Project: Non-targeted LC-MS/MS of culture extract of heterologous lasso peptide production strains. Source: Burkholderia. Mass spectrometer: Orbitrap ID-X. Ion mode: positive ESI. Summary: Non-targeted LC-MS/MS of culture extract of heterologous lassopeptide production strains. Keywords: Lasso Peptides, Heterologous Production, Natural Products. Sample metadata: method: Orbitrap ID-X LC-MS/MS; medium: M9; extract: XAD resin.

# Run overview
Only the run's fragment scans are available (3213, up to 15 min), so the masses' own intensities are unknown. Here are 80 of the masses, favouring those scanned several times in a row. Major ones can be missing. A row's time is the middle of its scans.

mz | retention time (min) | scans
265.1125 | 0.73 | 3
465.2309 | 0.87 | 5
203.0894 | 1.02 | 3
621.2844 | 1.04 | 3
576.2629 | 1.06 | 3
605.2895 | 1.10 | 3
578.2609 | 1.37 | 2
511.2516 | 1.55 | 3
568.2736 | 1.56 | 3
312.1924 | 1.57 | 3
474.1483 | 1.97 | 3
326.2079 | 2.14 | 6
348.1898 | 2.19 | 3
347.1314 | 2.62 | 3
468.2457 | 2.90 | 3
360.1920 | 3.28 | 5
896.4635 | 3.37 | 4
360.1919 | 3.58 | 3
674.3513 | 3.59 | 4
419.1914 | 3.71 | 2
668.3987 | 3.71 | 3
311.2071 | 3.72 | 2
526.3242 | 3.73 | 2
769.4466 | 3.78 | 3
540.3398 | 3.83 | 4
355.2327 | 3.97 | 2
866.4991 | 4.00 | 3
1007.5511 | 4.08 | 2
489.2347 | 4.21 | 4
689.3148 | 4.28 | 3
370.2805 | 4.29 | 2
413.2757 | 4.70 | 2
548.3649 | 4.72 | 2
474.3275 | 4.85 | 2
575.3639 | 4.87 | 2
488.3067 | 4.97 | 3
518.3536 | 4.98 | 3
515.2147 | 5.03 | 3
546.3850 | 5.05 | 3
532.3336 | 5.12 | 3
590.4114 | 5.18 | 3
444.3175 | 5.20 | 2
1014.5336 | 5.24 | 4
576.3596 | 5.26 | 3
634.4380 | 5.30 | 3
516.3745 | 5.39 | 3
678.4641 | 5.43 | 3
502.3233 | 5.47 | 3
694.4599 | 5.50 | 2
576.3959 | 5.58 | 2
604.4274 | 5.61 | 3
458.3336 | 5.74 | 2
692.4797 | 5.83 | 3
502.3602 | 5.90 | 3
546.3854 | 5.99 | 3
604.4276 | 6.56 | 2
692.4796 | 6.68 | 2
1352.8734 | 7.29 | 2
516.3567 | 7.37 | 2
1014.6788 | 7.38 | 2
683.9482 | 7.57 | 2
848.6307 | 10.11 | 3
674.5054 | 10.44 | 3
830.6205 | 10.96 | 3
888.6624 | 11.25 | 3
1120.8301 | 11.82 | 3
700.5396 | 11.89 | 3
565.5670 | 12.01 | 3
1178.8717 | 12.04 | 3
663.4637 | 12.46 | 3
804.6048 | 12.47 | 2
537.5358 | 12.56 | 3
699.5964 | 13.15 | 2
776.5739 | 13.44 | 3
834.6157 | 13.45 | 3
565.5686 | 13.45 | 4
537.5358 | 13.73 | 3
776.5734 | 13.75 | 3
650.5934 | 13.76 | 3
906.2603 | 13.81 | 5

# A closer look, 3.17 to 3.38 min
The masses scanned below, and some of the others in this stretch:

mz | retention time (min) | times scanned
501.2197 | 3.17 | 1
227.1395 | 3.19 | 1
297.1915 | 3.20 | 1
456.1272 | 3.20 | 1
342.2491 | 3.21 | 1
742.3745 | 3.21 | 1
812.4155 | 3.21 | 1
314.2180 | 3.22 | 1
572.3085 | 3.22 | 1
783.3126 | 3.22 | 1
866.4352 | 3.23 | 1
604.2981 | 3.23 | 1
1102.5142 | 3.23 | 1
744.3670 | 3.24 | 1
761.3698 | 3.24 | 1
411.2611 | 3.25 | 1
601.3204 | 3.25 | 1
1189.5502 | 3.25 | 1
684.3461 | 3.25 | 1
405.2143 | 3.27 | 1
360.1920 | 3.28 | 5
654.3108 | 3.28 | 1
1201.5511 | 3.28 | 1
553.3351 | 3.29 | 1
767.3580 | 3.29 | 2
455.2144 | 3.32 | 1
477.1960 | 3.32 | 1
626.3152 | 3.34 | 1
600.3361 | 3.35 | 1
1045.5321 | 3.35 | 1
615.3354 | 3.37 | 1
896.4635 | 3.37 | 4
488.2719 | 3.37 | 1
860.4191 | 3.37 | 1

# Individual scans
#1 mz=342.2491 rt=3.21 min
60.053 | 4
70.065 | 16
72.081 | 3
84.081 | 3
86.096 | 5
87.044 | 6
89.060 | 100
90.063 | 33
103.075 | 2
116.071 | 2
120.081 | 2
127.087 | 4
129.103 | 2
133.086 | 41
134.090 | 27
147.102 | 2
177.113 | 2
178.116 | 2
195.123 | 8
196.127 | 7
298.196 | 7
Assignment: Likely formula C15H32O7 ([M+NH4]+, ion C15H36NO7+).
Possible structures for C15H32O7 [M+NH4]+ (probability): CC(C)OCCOCCOCCOCCOCCOCCO (0.14); CCCOCCOCCOCCOCCOCCOCCO (0.05); not listed (0.81)
Peaks: 87.044 = C4H7O2+; 89.060 = C4H9O2+; 195.123 = C8H19O5+ loss of C7H17NO2

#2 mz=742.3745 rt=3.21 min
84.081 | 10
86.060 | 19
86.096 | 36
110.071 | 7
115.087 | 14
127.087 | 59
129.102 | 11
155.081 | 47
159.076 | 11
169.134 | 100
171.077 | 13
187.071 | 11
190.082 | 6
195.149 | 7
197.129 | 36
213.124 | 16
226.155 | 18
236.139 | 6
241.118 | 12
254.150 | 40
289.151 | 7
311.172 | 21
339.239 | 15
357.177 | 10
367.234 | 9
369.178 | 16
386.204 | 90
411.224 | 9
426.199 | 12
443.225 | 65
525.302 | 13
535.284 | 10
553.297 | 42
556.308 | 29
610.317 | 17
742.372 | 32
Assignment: Fragments with one fitting formula: 171.077 C7H11N2O3+, 169.134 C9H17N2O+, 159.076 C6H11N2O3+, 155.081 C7H11N2O2+, 129.102 C6H13N2O+, 127.087 C6H11N2O+, 115.087 C5H11N2O+, 110.071 C5H8N3+, 86.096 C5H12N+, 86.060 C4H8NO+, 84.081 C5H10N+.

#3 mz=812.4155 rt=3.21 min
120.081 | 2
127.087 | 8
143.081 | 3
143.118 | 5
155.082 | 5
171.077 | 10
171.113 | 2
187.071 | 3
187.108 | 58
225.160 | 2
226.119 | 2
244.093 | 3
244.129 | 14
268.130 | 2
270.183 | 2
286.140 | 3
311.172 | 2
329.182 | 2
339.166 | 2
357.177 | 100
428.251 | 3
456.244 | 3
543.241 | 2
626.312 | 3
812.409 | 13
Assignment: Fragments with one fitting formula: 171.077 C7H11N2O3+, 127.087 C6H11N2O+.

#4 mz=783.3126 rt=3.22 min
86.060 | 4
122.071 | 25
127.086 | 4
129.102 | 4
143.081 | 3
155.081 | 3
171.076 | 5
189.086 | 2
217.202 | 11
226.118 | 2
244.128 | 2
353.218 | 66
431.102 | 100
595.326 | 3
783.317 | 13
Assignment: Fragments with one fitting formula: 171.076 C7H11N2O3+, 122.071 C6H8N3+.

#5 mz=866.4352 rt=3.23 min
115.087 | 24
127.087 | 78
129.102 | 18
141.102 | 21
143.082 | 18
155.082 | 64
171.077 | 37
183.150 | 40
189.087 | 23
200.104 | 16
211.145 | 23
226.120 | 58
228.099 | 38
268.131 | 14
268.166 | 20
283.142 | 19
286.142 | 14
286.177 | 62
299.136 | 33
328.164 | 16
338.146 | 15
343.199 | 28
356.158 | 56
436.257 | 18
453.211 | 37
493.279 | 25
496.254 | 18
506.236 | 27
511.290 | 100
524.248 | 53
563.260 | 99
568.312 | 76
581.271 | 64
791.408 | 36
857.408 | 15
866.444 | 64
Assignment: Fragments with one fitting formula: 171.077 C7H11N2O3+, 155.082 C7H11N2O2+, 143.082 C6H11N2O2+, 141.102 C7H13N2O+, 129.102 C6H13N2O+, 127.087 C6H11N2O+, 115.087 C5H11N2O+.

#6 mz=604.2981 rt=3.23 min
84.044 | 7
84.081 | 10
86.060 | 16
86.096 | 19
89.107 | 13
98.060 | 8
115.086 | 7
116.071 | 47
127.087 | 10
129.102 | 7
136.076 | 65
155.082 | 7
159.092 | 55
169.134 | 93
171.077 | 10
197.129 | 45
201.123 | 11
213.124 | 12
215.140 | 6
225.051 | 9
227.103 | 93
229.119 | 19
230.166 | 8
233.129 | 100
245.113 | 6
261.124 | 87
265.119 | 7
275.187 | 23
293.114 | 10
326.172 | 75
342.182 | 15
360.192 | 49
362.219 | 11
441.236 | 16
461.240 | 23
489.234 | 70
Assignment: [M+H]+ of C29H41N5O9; probably beta-casochemotide-1, CC(C)C(NC(=O)C1CCCN1C(=O)C(N)Cc1ccc(O)cc1)C(=O)NC(CCC(=O)O)C(=O)N1CCCC1C(=O)O or a near isomer. Likely class: Polypeptides.
Peaks: 84.044 = C4H6NO+; 84.081 = C5H10N+; 86.060 = C4H8NO+; 86.096 = C5H12N+; 89.107 = C4H13N2+; 98.060 = C5H8NO+; 115.086 = C5H11N2O+; 116.071 = C5H10NO2+; 127.087 = C6H11N2O+; 129.102 = C6H13N2O+; 136.076 = C8H10NO+; 155.082 = C7H11N2O2+; 159.092 = C10H11N2+; 169.134 = C9H17N2O+; 171.077 = C7H11N2O3+; 197.129 = C10H17N2O2+; 201.123 = C9H17N2O3+; 213.124 = C10H17N2O3+; 215.140 = C10H19N2O3+; 225.051 = C9H9N2O5+; 227.103 = C10H15N2O4+; 229.119 = C10H17N2O4+; 230.166 = C14H20N3+; 233.129 = C13H17N2O2+; 245.113 = C10H17N2O5+; 261.124 = C14H17N2O3+; 265.119 = C13H17N2O4+; 275.187 = C15H23N4O+; 326.172 = C15H24N3O5+; 342.182 = C19H24N3O3+; 360.192 = C19H26N3O4+; 362.219 = C18H28N5O3+; 461.240 = C23H33N4O6+ loss of C6H9NO3; 489.234 = C24H33N4O7+ loss of C5H9NO2

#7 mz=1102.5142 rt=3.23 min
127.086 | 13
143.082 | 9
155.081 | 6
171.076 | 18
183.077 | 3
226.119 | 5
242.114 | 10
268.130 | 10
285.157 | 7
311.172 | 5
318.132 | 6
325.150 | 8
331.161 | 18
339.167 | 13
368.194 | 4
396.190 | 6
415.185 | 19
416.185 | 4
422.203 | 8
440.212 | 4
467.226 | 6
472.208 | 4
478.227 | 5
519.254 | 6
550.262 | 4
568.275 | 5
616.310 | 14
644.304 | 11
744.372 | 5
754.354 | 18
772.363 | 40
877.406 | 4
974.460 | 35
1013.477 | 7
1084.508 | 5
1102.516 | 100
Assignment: Fragments with one fitting formula: 171.076 C7H11N2O3+, 155.081 C7H11N2O2+, 143.082 C6H11N2O2+, 127.086 C6H11N2O+.

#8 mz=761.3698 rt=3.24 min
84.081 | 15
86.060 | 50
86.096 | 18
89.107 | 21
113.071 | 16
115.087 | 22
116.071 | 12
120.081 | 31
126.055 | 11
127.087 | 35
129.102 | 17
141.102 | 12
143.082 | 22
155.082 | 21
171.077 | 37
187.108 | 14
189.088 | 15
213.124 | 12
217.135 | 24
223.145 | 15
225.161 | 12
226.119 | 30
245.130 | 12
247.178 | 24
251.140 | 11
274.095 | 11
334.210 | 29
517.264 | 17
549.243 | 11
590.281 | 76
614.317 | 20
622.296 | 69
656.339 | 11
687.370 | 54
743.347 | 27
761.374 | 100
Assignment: Fragments with one fitting formula: 171.077 C7H11N2O3+, 155.082 C7H11N2O2+, 143.082 C6H11N2O2+, 141.102 C7H13N2O+, 129.102 C6H13N2O+, 127.087 C6H11N2O+, 126.055 C6H8NO2+, 120.081 C8H10N+, 116.071 C5H10NO2+, 115.087 C5H11N2O+, 113.071 C5H9N2O+, 89.107 C4H13N2+, 86.096 C5H12N+, 86.060 C4H8NO+, 84.081 C5H10N+.

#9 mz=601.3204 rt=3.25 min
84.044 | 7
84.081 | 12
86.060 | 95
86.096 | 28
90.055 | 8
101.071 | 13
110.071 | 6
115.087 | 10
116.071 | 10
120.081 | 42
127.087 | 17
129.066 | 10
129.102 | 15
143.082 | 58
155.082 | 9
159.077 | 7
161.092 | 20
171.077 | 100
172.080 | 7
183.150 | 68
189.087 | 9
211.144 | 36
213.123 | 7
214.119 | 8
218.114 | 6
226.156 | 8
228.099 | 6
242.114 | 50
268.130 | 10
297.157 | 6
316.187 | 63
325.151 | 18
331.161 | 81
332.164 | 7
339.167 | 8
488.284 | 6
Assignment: Likely formula C26H44N6O10 ([M+H]+, ion C26H45N6O10+). This scan alone may not settle the call.
Peaks: 84.044 = C4H6NO+; 84.081 = C5H10N+; 86.060 = C4H8NO+; 86.096 = C5H12N+; 90.055 = C3H8NO2+; 101.071 = C4H9N2O+; 110.071 = C5H8N3+; 115.087 = C5H11N2O+; 116.071 = C5H10NO2+; 120.081 = C8H10N+; 127.087 = C6H11N2O+; 129.066 = C5H9N2O2+; 129.102 = C6H13N2O+; 143.082 = C6H11N2O2+; 155.082 = C7H11N2O2+; 159.077 = C6H11N2O3+; 161.092 = C6H13N2O3+; 171.077 = C7H11N2O3+; 183.150 = C10H19N2O+; 189.087 = C7H13N2O4+; 211.144 = C11H19N2O2+; 213.123 = C10H17N2O3+; 214.119 = C9H16N3O3+; 218.114 = C8H16N3O4+; 226.156 = C11H20N3O2+; 228.099 = C9H14N3O4+; 242.114 = C10H16N3O4+; 268.130 = C12H18N3O4+; 316.187 = C14H26N3O5+; 325.151 = C14H21N4O5+; 331.161 = C13H23N4O6+; 339.167 = C15H23N4O5+

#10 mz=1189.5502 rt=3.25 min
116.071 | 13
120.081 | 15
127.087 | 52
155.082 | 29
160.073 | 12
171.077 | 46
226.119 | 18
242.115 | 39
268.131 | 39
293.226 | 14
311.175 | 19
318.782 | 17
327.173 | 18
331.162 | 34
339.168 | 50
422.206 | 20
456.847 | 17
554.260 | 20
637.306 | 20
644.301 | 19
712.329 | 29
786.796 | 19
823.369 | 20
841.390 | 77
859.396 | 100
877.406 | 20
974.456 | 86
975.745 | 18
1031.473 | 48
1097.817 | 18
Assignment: Fragments with one fitting formula: 171.077 C7H11N2O3+, 127.087 C6H11N2O+, 116.071 C5H10NO2+.

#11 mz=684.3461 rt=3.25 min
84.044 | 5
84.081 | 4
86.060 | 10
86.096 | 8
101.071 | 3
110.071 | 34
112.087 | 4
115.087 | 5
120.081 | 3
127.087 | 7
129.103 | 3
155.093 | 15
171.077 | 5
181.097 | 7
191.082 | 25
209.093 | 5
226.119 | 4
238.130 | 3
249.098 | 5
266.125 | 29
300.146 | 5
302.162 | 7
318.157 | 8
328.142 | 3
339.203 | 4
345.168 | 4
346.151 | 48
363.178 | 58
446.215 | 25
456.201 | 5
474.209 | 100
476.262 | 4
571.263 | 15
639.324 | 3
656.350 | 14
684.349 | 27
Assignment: Ion formula probably C32H46N9O8+.
Peaks: 84.044 = C4H6NO+; 84.081 = C5H10N+; 86.060 = C4H8NO+; 86.096 = C5H12N+; 110.071 = C5H8N3+; 115.087 = C5H11N2O+; 127.087 = C6H11N2O+; 155.093 = C6H11N4O+; 171.077 = C7H11N2O3+; 181.097 = C9H13N2O2+; 191.082 = C10H11N2O2+; 209.093 = C10H13N2O3+; 249.098 = C11H13N4O3+; 266.125 = C11H16N5O3+; 300.146 = C15H18N5O2+; 302.162 = C15H20N5O2+; 318.157 = C15H20N5O3+; 363.178 = C16H23N6O4+; 446.215 = C20H28N7O5+; 474.209 = C21H28N7O6+; 476.262 = C22H34N7O5+; 571.263 = C26H35N8O7+ loss of C6H11NO; 656.350 = C31H46N9O7+ loss of CO; 684.349 = precursor

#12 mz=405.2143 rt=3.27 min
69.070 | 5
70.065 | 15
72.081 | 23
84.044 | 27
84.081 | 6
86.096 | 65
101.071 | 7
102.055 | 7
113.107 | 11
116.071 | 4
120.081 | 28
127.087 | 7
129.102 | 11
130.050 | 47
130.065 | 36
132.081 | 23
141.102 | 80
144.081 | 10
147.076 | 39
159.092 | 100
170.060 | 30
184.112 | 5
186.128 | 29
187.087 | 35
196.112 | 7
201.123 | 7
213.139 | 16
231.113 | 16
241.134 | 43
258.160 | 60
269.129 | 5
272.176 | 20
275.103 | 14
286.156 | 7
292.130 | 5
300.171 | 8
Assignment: [M+H]+ of C20H28N4O5; a weak lead is CC(C)C(NC(=O)C(N)Cc1c[nH]c2ccccc12)C(=O)NC(C(=O)O)C(C)O or something close to it.
Possible structures for C20H28N4O5 [M+H]+ (probability): CC(C)C(NC(=O)C(N)Cc1c[nH]c2ccccc12)C(=O)NC(C(=O)O)C(C)O (0.14); not listed (0.86)
Peaks: 69.070 = C5H9+; 70.065 = C4H8N+; 72.081 = C4H10N+; 84.044 = C4H6NO+; 84.081 = C5H10N+; 86.096 = C5H12N+; 101.071 = C4H9N2O+; 102.055 = C4H8NO2+; 113.107 = C6H13N2+; 116.071 = C5H10NO2+; 120.081 = C8H10N+; 127.087 = C6H11N2O+; 129.102 = C6H13N2O+; 130.050 = C5H8NO3+; 130.065 = C9H8N+; 132.081 = C9H10N+; 141.102 = C7H13N2O+; 144.081 = C10H10N+; 147.076 = C5H11N2O3+; 159.092 = C10H11N2+; 170.060 = C11H8NO+; 184.112 = C13H14N+; 186.128 = C13H16N+; 187.087 = C11H11N2O+; 196.112 = C14H14N+; 201.123 = C9H17N2O3+; 213.139 = C14H17N2+ loss of C6H12N2O5; 231.113 = C13H15N2O2+ loss of C7H14N2O3; 241.134 = C15H17N2O+ loss of C5H12N2O4; 258.160 = C15H20N3O+ loss of C5H9NO4; 269.129 = C16H17N2O2+ loss of C4H12N2O3; 272.176 = C16H22N3O+ loss of C4H7NO4; 275.103 = C14H15N2O4+ loss of C6H14N2O; 286.156 = C16H20N3O2+ loss of C4H9NO3; 300.171 = C17H22N3O2+ loss of C3H7NO3

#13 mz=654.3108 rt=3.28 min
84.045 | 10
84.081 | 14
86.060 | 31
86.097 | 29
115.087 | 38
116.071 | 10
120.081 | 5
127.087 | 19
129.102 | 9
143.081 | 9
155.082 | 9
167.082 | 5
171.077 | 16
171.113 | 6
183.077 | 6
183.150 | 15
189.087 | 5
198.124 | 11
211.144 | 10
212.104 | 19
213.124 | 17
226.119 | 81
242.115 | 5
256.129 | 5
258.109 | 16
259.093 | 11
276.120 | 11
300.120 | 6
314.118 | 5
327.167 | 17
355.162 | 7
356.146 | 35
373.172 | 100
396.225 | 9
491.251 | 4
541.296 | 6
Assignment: Likely formula C28H43N7O11 ([M+H]+, ion C28H44N7O11+). Likely class: Polypeptides.
Peaks: 84.045 = C4H6NO+; 84.081 = C5H10N+; 86.060 = C4H8NO+; 86.097 = C5H12N+; 115.087 = C5H11N2O+; 116.071 = C5H10NO2+; 120.081 = C8H10N+; 127.087 = C6H11N2O+; 129.102 = C6H13N2O+; 143.081 = C6H11N2O2+; 155.082 = C7H11N2O2+; 167.082 = C8H11N2O2+; 171.077 = C7H11N2O3+; 171.113 = C8H15N2O2+; 183.077 = C8H11N2O3+; 183.150 = C10H19N2O+; 198.124 = C9H16N3O2+; 211.144 = C11H19N2O2+; 212.104 = C9H14N3O3+; 213.124 = C10H17N2O3+; 226.119 = C10H16N3O3+; 242.115 = C11H12N7+; 256.129 = C11H18N3O4+; 258.109 = C10H16N3O5+; 314.118 = C21H16NO2+; 327.167 = C14H23N4O5+; 355.162 = C15H23N4O6+; 373.172 = C15H25N4O7+; 491.251 = C24H35N4O7+ loss of C4H9N3O4

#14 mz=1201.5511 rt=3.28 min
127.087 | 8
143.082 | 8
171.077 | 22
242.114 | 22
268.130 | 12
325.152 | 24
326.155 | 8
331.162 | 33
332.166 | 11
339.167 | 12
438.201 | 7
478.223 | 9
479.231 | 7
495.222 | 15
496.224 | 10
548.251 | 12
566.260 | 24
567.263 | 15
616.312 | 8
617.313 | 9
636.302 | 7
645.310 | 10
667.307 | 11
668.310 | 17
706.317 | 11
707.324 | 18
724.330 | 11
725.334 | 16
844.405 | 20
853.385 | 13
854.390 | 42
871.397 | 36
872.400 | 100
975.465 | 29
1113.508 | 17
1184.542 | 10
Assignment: Fragments with one fitting formula: 171.077 C7H11N2O3+, 143.082 C6H11N2O2+, 127.087 C6H11N2O+.

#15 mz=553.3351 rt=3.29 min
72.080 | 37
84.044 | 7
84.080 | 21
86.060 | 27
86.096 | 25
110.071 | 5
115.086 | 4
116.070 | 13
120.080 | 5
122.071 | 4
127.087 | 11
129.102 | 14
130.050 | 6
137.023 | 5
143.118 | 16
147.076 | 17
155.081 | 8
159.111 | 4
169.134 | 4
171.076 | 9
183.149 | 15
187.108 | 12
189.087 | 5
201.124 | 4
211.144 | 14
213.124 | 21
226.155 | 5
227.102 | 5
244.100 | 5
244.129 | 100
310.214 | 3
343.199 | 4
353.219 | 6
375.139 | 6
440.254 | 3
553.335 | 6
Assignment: [M+H]+ of C26H44N6O7; a weak lead is CC(C)CC(N)C(=O)N1CCCC1C(=O)NC(C(=O)N1CCCC1C(=O)NC(CCC(N)=O)C(=O)O)C(C)C or something close to it.
Possible structures for C26H44N6O7 [M+H]+ (probability): CC(C)CC(N)C(=O)N1CCCC1C(=O)NC(C(=O)N1CCCC1C(=O)NC(CCC(N)=O)C(=O)O)C(C)C (0.26); CCC(C)C(N)C(=O)N1CCCC1C(=O)NC(C(=O)N1CCCC1C(=O)NC(CCC(N)=O)C(=O)O)C(C)C (in silico) (0.04); not listed (0.70)
Peaks: 72.080 = C4H10N+; 84.044 = C4H6NO+; 84.080 = C5H10N+; 86.060 = C4H8NO+; 86.096 = C5H12N+; 110.071 = C5H8N3+; 116.070 = C5H10NO2+; 120.080 = C8H10N+; 127.087 = C6H11N2O+; 129.102 = C6H13N2O+; 130.050 = C5H8NO3+; 137.023 = C7H5O3+; 143.118 = C7H15N2O+; 147.076 = C5H11N2O3+; 155.081 = C7H11N2O2+; 171.076 = C7H11N2O3+; 183.149 = C10H19N2O+; 187.108 = C8H15N2O3+; 189.087 = C7H13N2O4+; 201.124 = C9H17N2O3+; 211.144 = C11H19N2O2+; 213.124 = C10H17N2O3+; 226.155 = C11H20N3O2+; 227.102 = C10H15N2O4+; 244.129 = C10H18N3O4+; 353.219 = C17H29N4O4+; 553.335 = precursor

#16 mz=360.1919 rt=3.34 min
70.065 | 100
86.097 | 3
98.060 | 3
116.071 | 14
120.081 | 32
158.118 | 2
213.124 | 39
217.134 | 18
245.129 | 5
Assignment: [M+H]+ of C19H25N3O4; probably Phe-Pro-Pro, NC(Cc1ccccc1)C(=O)N1CCCC1C(=O)N1CCCC1C(=O)O or a near isomer. Likely class: Polypeptides.
Peaks: 70.065 = C4H8N+; 116.071 = C5H10NO2+; 120.081 = C8H10N+; 213.124 = C10H17N2O3+ loss of C9H9NO; 217.134 = C13H17N2O+ loss of C6H9NO3; 245.129 = C14H17N2O2+ loss of C5H9NO2

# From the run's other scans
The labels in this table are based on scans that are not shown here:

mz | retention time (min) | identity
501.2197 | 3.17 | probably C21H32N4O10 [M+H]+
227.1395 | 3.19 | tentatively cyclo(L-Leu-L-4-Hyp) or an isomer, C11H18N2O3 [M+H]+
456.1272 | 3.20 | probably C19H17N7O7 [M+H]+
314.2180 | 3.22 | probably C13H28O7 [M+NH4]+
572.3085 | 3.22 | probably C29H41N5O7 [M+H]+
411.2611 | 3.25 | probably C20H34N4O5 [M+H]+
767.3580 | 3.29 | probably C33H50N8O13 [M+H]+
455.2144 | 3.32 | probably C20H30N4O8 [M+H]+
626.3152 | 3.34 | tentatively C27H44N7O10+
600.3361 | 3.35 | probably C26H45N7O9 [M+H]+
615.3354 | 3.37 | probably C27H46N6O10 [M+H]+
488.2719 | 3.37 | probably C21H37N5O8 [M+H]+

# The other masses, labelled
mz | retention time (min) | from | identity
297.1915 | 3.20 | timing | probably [M+H]+ of the molecule that gives 314.2180 (C13H28O7)
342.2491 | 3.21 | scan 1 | probably C15H32O7 [M+NH4]+
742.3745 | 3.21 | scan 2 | not assigned
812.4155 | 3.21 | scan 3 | not assigned
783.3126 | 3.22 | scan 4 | not assigned
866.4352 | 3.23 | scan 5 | not assigned
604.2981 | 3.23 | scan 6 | likely beta-casochemotide-1 or an isomer, C29H41N5O9 [M+H]+
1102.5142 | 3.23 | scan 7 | not assigned
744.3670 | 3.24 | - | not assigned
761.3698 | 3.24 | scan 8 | not assigned
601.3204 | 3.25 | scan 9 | probably C26H44N6O10 [M+H]+
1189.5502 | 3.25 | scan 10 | not assigned
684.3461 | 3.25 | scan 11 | tentatively C32H46N9O8+
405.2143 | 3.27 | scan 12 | tentatively CC(C)C(NC(=O)C(N)Cc1c[nH]c2ccccc12)C(=O)NC(C(=O)O)C(C)O or an isomer, C20H28N4O5 [M+H]+
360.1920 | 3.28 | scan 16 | likely Phe-Pro-Pro or an isomer, C19H25N3O4 [M+H]+
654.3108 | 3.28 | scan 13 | probably C28H43N7O11 [M+H]+
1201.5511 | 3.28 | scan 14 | not assigned
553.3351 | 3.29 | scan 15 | tentatively CC(C)CC(N)C(=O)N1CCCC1C(=O)NC(C(=O)N1CCCC1C(=O)NC(CCC(N)=O)C(=O)O)C(C)C or an isomer, C26H44N6O7 [M+H]+
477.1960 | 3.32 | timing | probably [M+Na]+ of the molecule that gives 455.2144 (C20H30N4O8)
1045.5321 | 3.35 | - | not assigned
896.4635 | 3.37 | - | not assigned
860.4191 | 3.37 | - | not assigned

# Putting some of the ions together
- At 3.22 min, 2 masses probably come from one molecule, C13H28O7: 314.2180 [M+NH4]+ and 297.1915 [M+H]+.
- At 3.32 min, 2 masses probably come from one molecule, C20H30N4O8: 455.2144 [M+H]+ and 477.1960 [M+Na]+.